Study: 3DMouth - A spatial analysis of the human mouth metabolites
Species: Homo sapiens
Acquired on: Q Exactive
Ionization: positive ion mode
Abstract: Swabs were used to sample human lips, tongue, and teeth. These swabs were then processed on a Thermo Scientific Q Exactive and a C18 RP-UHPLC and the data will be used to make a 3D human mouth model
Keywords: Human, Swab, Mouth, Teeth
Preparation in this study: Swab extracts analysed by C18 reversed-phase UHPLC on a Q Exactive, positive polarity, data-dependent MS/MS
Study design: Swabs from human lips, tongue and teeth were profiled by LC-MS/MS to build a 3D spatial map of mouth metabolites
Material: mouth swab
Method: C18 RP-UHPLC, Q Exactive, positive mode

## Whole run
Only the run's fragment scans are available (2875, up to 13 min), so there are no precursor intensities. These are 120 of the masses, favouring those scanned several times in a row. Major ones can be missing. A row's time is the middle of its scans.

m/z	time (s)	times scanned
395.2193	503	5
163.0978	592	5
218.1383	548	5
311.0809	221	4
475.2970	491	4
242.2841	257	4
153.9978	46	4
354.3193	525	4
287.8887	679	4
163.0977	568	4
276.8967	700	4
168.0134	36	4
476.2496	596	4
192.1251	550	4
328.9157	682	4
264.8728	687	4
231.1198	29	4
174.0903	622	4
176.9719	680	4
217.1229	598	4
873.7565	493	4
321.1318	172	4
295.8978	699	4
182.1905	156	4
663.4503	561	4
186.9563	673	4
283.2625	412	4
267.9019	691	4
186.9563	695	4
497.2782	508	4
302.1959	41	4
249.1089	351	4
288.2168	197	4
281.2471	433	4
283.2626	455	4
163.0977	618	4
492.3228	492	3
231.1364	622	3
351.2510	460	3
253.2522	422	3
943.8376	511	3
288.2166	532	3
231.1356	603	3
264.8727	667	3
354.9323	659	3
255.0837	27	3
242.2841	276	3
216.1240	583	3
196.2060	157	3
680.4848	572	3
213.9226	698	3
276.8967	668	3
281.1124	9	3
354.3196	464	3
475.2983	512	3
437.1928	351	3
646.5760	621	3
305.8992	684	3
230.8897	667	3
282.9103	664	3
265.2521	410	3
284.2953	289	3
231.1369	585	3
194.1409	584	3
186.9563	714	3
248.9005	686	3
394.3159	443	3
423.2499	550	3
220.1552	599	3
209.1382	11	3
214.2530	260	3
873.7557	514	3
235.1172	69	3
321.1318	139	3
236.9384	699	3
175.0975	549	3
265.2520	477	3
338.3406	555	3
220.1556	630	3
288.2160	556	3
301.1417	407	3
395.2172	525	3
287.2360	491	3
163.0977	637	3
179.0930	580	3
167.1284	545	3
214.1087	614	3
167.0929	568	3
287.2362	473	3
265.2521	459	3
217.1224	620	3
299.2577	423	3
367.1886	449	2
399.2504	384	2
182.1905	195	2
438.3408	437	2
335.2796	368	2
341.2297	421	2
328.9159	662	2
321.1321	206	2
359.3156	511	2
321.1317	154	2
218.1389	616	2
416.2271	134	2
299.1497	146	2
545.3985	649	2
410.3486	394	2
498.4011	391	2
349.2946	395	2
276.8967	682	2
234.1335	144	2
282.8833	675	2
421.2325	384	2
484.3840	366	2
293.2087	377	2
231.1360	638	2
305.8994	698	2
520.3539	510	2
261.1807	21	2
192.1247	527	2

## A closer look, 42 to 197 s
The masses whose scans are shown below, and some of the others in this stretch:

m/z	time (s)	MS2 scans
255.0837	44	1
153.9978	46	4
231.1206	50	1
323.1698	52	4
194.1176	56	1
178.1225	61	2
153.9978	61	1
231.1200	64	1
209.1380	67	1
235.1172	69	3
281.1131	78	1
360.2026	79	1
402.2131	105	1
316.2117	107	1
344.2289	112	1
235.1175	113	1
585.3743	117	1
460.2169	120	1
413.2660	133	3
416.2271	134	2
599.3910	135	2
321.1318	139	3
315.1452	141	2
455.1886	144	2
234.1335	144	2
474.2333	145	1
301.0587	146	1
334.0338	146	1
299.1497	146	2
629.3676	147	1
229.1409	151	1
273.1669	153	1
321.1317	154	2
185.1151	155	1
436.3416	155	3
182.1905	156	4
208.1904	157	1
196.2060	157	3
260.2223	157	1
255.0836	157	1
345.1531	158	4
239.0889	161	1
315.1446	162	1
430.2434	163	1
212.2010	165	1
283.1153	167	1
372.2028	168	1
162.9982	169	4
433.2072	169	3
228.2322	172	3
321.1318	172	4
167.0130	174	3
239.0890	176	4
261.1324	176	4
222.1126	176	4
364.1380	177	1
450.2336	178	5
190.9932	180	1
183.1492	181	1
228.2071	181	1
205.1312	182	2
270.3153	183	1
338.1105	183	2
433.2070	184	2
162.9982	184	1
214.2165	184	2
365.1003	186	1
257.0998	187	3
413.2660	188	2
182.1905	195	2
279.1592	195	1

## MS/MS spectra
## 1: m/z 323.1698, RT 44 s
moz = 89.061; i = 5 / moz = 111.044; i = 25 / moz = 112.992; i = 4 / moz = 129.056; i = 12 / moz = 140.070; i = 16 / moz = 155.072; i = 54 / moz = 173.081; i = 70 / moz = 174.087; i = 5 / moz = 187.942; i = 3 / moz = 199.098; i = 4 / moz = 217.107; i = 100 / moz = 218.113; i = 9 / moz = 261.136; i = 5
Ion formula C14H27O8+; adduct and structure open. Class: Fatty Acyls.

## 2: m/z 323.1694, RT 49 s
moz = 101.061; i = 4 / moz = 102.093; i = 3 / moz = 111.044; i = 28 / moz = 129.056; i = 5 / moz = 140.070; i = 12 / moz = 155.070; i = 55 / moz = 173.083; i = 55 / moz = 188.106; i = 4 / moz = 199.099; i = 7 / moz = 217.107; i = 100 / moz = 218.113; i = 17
Ion formula C14H27O8+; adduct and structure open. Class: Fatty Acyls.

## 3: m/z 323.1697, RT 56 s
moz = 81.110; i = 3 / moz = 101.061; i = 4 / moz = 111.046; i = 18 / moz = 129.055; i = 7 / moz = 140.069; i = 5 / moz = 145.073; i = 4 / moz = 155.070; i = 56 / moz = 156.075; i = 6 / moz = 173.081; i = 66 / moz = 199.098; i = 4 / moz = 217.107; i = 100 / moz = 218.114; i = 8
Ion formula C14H27O8+; adduct and structure open. Class: Fatty Acyls.

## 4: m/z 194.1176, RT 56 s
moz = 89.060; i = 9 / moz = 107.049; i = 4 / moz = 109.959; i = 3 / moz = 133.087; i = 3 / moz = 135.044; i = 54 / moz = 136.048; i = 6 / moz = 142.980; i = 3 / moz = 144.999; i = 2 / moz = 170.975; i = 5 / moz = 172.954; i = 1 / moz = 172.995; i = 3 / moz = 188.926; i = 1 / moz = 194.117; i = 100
Peaks explained: 135.044 C8H7O2+, 107.049 C7H7O+. Ion formula C11H16NO2+; adduct and structure open.

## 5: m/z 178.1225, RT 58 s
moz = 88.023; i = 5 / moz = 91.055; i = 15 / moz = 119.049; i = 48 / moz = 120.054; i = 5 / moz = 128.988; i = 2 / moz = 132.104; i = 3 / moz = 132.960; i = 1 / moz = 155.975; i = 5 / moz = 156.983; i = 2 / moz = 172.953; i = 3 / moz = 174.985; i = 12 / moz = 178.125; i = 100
Assigned product ions: 119.049 C8H7O+, 91.055 C7H7+. Ion formula C11H16NO+; adduct and structure open.

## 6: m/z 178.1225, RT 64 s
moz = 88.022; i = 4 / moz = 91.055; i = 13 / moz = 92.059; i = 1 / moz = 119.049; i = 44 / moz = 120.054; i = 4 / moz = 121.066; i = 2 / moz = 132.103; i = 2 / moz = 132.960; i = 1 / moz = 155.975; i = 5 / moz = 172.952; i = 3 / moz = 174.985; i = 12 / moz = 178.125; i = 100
Ion formula C11H16NO+; adduct and structure open.

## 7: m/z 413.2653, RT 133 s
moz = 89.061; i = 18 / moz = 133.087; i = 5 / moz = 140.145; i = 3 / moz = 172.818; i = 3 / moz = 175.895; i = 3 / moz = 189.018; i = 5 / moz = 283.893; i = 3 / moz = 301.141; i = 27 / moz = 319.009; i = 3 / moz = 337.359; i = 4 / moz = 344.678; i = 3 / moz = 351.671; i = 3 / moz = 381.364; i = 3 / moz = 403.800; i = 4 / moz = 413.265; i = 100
Tentatively Diisooctyl phthalate, CC(C)CCCCCOC(=O)c1ccccc1C(=O)OCCCCCC(C)C or a related isomer (C24H38O4, [M+Na]+). Class: Benzene and substituted derivatives.

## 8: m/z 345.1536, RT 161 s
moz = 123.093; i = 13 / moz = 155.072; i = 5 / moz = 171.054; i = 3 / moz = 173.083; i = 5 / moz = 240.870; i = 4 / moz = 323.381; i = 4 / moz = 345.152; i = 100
Ion formula probably C14H26NaO8+. A better scan would help confirm this.

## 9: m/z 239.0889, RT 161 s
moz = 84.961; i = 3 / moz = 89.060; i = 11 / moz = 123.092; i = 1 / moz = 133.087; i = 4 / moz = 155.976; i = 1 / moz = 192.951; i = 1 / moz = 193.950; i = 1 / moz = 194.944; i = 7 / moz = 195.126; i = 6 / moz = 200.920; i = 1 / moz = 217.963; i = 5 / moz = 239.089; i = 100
Ion formula C10H16NaO5+; adduct and structure open. This ion alone may not settle the call.

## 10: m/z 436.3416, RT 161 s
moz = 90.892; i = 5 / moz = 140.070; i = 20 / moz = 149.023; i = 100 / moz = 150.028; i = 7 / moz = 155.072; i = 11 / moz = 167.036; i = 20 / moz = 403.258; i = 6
Ion formula probably C26H46NO4+. Class: Benzene and substituted derivatives.

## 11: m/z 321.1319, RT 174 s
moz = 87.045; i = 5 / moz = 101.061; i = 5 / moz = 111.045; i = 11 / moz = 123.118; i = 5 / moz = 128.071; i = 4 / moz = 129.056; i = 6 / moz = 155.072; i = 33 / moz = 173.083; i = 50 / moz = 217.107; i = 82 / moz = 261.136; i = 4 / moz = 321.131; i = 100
Fragments with one fitting formula: 123.118 C9H15+, 87.045 C4H7O2+. Formula candidates: C17H21O6+ 0.40; C15H22NaO6+ 0.15.

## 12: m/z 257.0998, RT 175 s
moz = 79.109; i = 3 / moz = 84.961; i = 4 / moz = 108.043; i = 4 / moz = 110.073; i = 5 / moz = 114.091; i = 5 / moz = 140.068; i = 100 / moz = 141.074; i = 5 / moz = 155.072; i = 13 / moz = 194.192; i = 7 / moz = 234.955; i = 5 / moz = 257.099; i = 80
Ion formula C10H18NaO6+; adduct and structure open. This ion alone may not settle the call.

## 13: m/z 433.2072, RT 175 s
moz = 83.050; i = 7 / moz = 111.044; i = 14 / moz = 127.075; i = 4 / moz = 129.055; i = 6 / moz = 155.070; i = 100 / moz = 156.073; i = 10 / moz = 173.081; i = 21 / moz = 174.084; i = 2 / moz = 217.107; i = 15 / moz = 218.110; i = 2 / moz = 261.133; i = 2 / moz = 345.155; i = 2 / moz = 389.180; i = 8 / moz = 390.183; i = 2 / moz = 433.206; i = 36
Fragment formulas: 389.180 C18H29O9+, 217.107 C10H17O5+, 173.081 C8H13O4+, 155.070 C8H11O3+, 111.044 C6H7O2+, 83.050 C5H7O+. Tentatively 1,4,7,14,17,20-hexaoxacyclohexacosane-8,13,21,26-tetrone, O=C1CCCCC(=O)OCCOCCOC(=O)CCCCC(=O)OCCOCCO1 (C20H32O10, [M+H]+). Class: Carboxylic acids and derivatives.
Candidates for C20H32O10 [M+H]+, with the chance of each: 1,4,7,14,17,20-hexaoxacyclohexacosane-8,13,21,26-tetrone, O=C1CCCCC(=O)OCCOCCOC(=O)CCCCC(=O)OCCOCCO1 0.67; not listed 0.33

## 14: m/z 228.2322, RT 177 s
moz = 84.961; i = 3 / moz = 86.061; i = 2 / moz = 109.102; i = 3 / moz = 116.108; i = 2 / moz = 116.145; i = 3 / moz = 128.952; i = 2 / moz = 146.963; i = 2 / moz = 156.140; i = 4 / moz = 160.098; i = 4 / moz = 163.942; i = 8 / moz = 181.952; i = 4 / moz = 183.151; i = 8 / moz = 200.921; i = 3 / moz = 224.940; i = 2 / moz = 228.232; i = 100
Fragment formulas: 156.140 C9H18NO+, 109.102 C8H13+. Ion formula probably C14H30NO+.

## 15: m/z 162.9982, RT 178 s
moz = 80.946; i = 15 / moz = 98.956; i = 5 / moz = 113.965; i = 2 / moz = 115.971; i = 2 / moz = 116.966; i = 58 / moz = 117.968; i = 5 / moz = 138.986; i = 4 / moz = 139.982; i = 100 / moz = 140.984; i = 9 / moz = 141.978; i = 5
Reads as inorganic or metal-containing ion.

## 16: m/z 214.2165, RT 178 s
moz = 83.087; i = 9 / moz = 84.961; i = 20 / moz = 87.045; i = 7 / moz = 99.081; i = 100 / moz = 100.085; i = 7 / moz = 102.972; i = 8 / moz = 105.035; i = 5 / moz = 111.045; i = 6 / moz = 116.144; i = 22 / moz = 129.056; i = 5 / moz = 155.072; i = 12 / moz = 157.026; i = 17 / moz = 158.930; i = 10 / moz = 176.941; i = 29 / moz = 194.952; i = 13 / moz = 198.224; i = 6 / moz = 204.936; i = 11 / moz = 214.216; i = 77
Likely formula C13H27NO ([M+H]+, ion C13H28NO+).

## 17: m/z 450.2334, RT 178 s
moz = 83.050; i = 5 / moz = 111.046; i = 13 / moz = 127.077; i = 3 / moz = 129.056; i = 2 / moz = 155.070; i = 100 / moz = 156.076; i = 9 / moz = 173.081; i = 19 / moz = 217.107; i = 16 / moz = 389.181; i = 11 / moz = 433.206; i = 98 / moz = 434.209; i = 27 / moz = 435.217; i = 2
Precursor loses NH3 to 433.206. Peaks explained: 433.206 C20H33O10+, 217.107 C10H17O5+, 173.081 C8H13O4+, 155.070 C8H11O3+. [M+NH4]+ of C20H32O10, probably 1,4,7,14,17,20-hexaoxacyclohexacosane-8,13,21,26-tetrone, O=C1CCCCC(=O)OCCOCCOC(=O)CCCCC(=O)OCCOCCO1. Class: Carboxylic acids and derivatives.
Candidates for C20H32O10 [M+NH4]+, with the chance of each: 1,4,7,14,17,20-hexaoxacyclohexacosane-8,13,21,26-tetrone, O=C1CCCCC(=O)OCCOCCOC(=O)CCCCC(=O)OCCOCCO1 0.74; not listed 0.26

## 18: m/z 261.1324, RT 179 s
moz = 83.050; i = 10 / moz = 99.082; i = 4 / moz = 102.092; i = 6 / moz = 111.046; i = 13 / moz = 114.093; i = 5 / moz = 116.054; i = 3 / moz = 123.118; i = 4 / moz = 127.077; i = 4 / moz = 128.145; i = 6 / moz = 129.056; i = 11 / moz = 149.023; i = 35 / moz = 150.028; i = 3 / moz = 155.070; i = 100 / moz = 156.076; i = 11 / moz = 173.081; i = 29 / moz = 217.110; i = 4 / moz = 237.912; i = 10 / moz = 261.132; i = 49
Probably not a sample metabolite as such: magnesium adduct ion, MgC12H19N3O2+.

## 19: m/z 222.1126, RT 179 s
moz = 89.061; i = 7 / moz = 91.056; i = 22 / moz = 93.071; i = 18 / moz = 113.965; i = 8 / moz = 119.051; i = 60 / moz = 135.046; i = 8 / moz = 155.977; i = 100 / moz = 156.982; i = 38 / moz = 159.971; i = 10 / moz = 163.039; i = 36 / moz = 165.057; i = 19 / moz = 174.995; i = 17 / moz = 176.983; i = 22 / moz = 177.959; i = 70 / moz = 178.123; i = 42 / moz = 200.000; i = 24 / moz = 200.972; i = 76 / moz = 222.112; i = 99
Precursor loses CO2 to 178.123, C3H9N to 163.039, C5H7NO3 to 93.071. Ion formula C12H16NO3+; adduct and structure open. Some main peaks are unassigned, so the spectrum may be mixed.

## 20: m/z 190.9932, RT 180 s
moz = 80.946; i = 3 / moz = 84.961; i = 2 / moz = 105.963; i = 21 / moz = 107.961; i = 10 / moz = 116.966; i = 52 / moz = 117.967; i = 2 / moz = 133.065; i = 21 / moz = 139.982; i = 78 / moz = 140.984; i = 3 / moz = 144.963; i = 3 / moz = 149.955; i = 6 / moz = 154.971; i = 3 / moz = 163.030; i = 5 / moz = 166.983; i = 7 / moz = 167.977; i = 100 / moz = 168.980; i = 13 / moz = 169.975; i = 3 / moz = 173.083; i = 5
Reads as inorganic or metal-containing ion.

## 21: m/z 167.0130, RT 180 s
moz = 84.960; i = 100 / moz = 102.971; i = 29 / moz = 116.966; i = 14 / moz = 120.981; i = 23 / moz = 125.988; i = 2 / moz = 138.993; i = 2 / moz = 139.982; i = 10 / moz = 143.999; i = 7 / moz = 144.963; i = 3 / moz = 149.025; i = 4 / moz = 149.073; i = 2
Reads as inorganic or metal-containing ion.

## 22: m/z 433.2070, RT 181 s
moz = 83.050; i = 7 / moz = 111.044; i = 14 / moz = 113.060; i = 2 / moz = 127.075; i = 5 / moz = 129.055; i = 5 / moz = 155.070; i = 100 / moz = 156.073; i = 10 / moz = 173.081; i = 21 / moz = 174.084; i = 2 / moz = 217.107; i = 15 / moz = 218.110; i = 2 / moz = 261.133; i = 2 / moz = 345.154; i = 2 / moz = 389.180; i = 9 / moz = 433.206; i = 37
Tentatively 1,4,7,14,17,20-hexaoxacyclohexacosane-8,13,21,26-tetrone, O=C1CCCCC(=O)OCCOCCOC(=O)CCCCC(=O)OCCOCCO1 (C20H32O10, [M+H]+). Class: Carboxylic acids and derivatives.
Candidates for C20H32O10 [M+H]+, with the chance of each: 1,4,7,14,17,20-hexaoxacyclohexacosane-8,13,21,26-tetrone, O=C1CCCCC(=O)OCCOCCOC(=O)CCCCC(=O)OCCOCCO1 0.67; not listed 0.33

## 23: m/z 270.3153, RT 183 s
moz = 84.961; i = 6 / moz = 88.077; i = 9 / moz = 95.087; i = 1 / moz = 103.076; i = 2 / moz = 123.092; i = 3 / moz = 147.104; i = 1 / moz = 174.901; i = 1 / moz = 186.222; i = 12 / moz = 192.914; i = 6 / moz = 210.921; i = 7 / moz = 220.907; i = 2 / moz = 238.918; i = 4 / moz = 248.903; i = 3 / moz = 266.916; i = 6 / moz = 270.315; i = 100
Ion formula probably C18H40N+.

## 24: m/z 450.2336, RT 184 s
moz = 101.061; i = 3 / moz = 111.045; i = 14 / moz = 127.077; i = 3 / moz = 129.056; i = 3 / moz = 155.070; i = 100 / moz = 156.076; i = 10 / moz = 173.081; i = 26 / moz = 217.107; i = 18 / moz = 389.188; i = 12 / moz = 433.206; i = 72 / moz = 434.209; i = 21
Precursor loses NH3 to 433.206. [M+NH4]+ of C20H32O10, probably 1,4,7,14,17,20-hexaoxacyclohexacosane-8,13,21,26-tetrone, O=C1CCCCC(=O)OCCOCCOC(=O)CCCCC(=O)OCCOCCO1. Class: Carboxylic acids and derivatives.
Candidates for C20H32O10 [M+NH4]+, with the chance of each: 1,4,7,14,17,20-hexaoxacyclohexacosane-8,13,21,26-tetrone, O=C1CCCCC(=O)OCCOCCOC(=O)CCCCC(=O)OCCOCCO1 0.74; not listed 0.26

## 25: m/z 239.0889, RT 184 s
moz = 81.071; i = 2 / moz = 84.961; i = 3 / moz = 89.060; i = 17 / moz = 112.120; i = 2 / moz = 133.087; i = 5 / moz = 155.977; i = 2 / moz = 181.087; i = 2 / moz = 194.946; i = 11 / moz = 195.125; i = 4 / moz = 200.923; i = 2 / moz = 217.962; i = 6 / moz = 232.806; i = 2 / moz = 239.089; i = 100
Ion formula C10H16NaO5+; adduct and structure open. This ion alone may not settle the call.

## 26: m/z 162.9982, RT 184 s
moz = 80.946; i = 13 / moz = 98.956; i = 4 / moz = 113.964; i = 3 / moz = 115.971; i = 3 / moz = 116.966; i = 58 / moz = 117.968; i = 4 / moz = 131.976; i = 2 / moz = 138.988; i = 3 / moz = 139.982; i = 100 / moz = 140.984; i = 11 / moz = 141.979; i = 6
Reads as inorganic or metal-containing ion.

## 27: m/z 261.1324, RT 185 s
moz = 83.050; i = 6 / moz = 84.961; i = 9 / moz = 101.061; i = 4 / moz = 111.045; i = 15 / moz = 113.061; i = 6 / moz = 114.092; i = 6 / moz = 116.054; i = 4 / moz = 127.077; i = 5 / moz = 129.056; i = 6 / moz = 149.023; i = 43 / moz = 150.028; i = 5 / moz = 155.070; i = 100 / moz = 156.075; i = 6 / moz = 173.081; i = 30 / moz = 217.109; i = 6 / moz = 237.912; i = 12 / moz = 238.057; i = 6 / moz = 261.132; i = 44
Probably not a sample metabolite as such: magnesium adduct ion, MgC12H19N3O2+.

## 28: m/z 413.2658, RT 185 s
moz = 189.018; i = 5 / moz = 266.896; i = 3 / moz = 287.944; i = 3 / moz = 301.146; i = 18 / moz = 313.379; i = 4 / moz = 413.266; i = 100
Ion formula probably C24H38NaO4+.

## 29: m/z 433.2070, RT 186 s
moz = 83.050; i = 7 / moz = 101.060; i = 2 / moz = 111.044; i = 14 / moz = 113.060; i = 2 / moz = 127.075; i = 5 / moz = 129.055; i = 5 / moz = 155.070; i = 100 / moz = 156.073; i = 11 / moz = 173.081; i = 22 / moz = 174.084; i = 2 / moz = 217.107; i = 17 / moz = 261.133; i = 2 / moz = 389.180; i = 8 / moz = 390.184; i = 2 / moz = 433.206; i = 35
Fragment formulas: 173.081 C8H13O4+, 155.070 C8H11O3+. Tentatively 1,4,7,14,17,20-hexaoxacyclohexacosane-8,13,21,26-tetrone, O=C1CCCCC(=O)OCCOCCOC(=O)CCCCC(=O)OCCOCCO1 (C20H32O10, [M+H]+). Class: Carboxylic acids and derivatives.
Candidates for C20H32O10 [M+H]+, with the chance of each: 1,4,7,14,17,20-hexaoxacyclohexacosane-8,13,21,26-tetrone, O=C1CCCCC(=O)OCCOCCOC(=O)CCCCC(=O)OCCOCCO1 0.67; not listed 0.33

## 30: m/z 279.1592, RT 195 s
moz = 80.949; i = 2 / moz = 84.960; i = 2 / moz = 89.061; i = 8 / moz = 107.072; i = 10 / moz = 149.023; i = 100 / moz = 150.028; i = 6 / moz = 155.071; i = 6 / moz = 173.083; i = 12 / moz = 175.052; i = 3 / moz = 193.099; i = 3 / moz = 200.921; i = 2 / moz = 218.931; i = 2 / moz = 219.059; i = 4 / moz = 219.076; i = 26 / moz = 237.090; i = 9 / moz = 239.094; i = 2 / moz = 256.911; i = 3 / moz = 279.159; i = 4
Assigned ions: 155.071 C8H11O3+, 149.023 C8H5O3+, 107.072 C4H11O3+. Likely formula C16H22O4 ([M+H]+, ion C16H23O4+). Class: Benzene and substituted derivatives.
Candidates for C16H22O4 [M+H]+, with the chance of each: Diisobutyl phthalate, CC(C)COC(=O)c1ccccc1C(=O)OCC(C)C 0.04; Octyl hydrogen phthalate, CCCCCCCCOC(=O)c1ccccc1C(=O)O 0.04; Dibutyl phthalate, CCCCOC(=O)c1ccccc1C(=O)OCCCC 0.03; not listed 0.89

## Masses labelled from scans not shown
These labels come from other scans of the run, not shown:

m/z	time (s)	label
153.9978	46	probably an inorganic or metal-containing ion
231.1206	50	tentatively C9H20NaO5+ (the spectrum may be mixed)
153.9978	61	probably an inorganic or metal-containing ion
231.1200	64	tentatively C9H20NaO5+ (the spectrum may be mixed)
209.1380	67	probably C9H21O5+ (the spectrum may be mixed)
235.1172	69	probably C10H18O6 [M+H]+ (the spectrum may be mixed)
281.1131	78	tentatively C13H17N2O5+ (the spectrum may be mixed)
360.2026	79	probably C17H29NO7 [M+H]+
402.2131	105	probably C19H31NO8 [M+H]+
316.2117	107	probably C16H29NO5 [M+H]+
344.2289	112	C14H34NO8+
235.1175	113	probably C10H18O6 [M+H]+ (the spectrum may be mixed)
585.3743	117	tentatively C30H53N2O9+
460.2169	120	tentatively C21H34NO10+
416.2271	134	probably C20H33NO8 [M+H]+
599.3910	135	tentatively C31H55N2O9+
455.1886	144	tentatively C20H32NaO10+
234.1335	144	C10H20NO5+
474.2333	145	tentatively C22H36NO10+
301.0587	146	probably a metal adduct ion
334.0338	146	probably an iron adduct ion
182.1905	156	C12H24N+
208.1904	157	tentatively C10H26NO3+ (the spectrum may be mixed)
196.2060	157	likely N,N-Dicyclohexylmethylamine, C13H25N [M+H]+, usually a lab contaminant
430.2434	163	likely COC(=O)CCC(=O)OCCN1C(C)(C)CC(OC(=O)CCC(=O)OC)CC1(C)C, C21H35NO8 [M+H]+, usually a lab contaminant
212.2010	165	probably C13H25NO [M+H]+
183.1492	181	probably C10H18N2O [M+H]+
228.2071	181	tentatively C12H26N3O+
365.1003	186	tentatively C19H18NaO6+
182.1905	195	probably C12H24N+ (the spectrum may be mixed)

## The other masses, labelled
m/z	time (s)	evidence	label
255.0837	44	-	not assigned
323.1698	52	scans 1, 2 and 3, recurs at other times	C14H27O8+ (perhaps background, or a peak's tail)
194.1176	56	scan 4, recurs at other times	C11H16NO2+ (perhaps background, or a peak's tail)
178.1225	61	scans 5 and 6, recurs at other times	C11H16NO+ (perhaps background, or a peak's tail)
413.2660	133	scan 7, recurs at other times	tentatively Diisooctyl phthalate or an isomer, C24H38O4 [M+Na]+, usually a lab contaminant (perhaps background, or a peak's tail)
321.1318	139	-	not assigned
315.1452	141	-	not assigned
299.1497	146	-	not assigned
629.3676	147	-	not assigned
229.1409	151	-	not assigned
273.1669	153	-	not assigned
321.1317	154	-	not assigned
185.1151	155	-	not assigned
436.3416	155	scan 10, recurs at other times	tentatively C26H46NO4+ (perhaps background, or a peak's tail)
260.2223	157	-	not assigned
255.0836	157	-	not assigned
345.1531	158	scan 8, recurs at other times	tentatively C14H26NaO8+ (perhaps background, or a peak's tail)
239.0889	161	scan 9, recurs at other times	probably C10H16NaO5+ (perhaps background, or a peak's tail)
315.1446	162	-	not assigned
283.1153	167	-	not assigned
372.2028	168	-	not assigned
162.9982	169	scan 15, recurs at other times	probably an inorganic or metal-containing ion (perhaps background, or a peak's tail)
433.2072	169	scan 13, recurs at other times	tentatively 1,4,7,14,17,20-hexaoxacyclohexacosane-8,13,21,26-tetrone, C20H32O10 [M+H]+, usually a lab contaminant (perhaps background, or a peak's tail)
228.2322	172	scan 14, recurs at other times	tentatively C14H30NO+ (perhaps background, or a peak's tail)
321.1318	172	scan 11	not assigned
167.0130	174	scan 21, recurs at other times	probably an inorganic or metal-containing ion (perhaps background, or a peak's tail)
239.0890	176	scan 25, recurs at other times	probably C10H16NaO5+ (perhaps background, or a peak's tail)
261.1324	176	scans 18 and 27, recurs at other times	probably a magnesium adduct ion (perhaps background, or a peak's tail)
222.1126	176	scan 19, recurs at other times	probably C12H16NO3+ (the spectrum may be mixed) (perhaps background, or a peak's tail)
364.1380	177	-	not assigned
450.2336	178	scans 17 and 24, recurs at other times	likely 1,4,7,14,17,20-hexaoxacyclohexacosane-8,13,21,26-tetrone, C20H32O10 [M+NH4]+, usually a lab contaminant (perhaps background, or a peak's tail)
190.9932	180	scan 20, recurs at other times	probably an inorganic or metal-containing ion (perhaps background, or a peak's tail)
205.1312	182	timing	probably [M+Na]+ of the molecule that gives 183.1492 (C10H18N2O)
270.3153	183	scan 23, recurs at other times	tentatively C18H40N+ (perhaps background, or a peak's tail)
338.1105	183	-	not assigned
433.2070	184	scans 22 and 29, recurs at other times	tentatively 1,4,7,14,17,20-hexaoxacyclohexacosane-8,13,21,26-tetrone, C20H32O10 [M+H]+, usually a lab contaminant (perhaps background, or a peak's tail)
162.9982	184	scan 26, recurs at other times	probably an inorganic or metal-containing ion (perhaps background, or a peak's tail)
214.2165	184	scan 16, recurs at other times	probably C13H27NO [M+H]+ (perhaps background, or a peak's tail)
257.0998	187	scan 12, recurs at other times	probably C10H18NaO6+ (perhaps background, or a peak's tail)
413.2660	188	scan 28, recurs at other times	tentatively C24H38NaO4+ (perhaps background, or a peak's tail)
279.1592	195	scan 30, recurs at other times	probably C16H22O4 [M+H]+ (perhaps background, or a peak's tail)

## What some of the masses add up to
- At 181 s, 2 masses probably come from one molecule, C10H18N2O: 183.1492 [M+H]+ and 205.1312 [M+Na]+.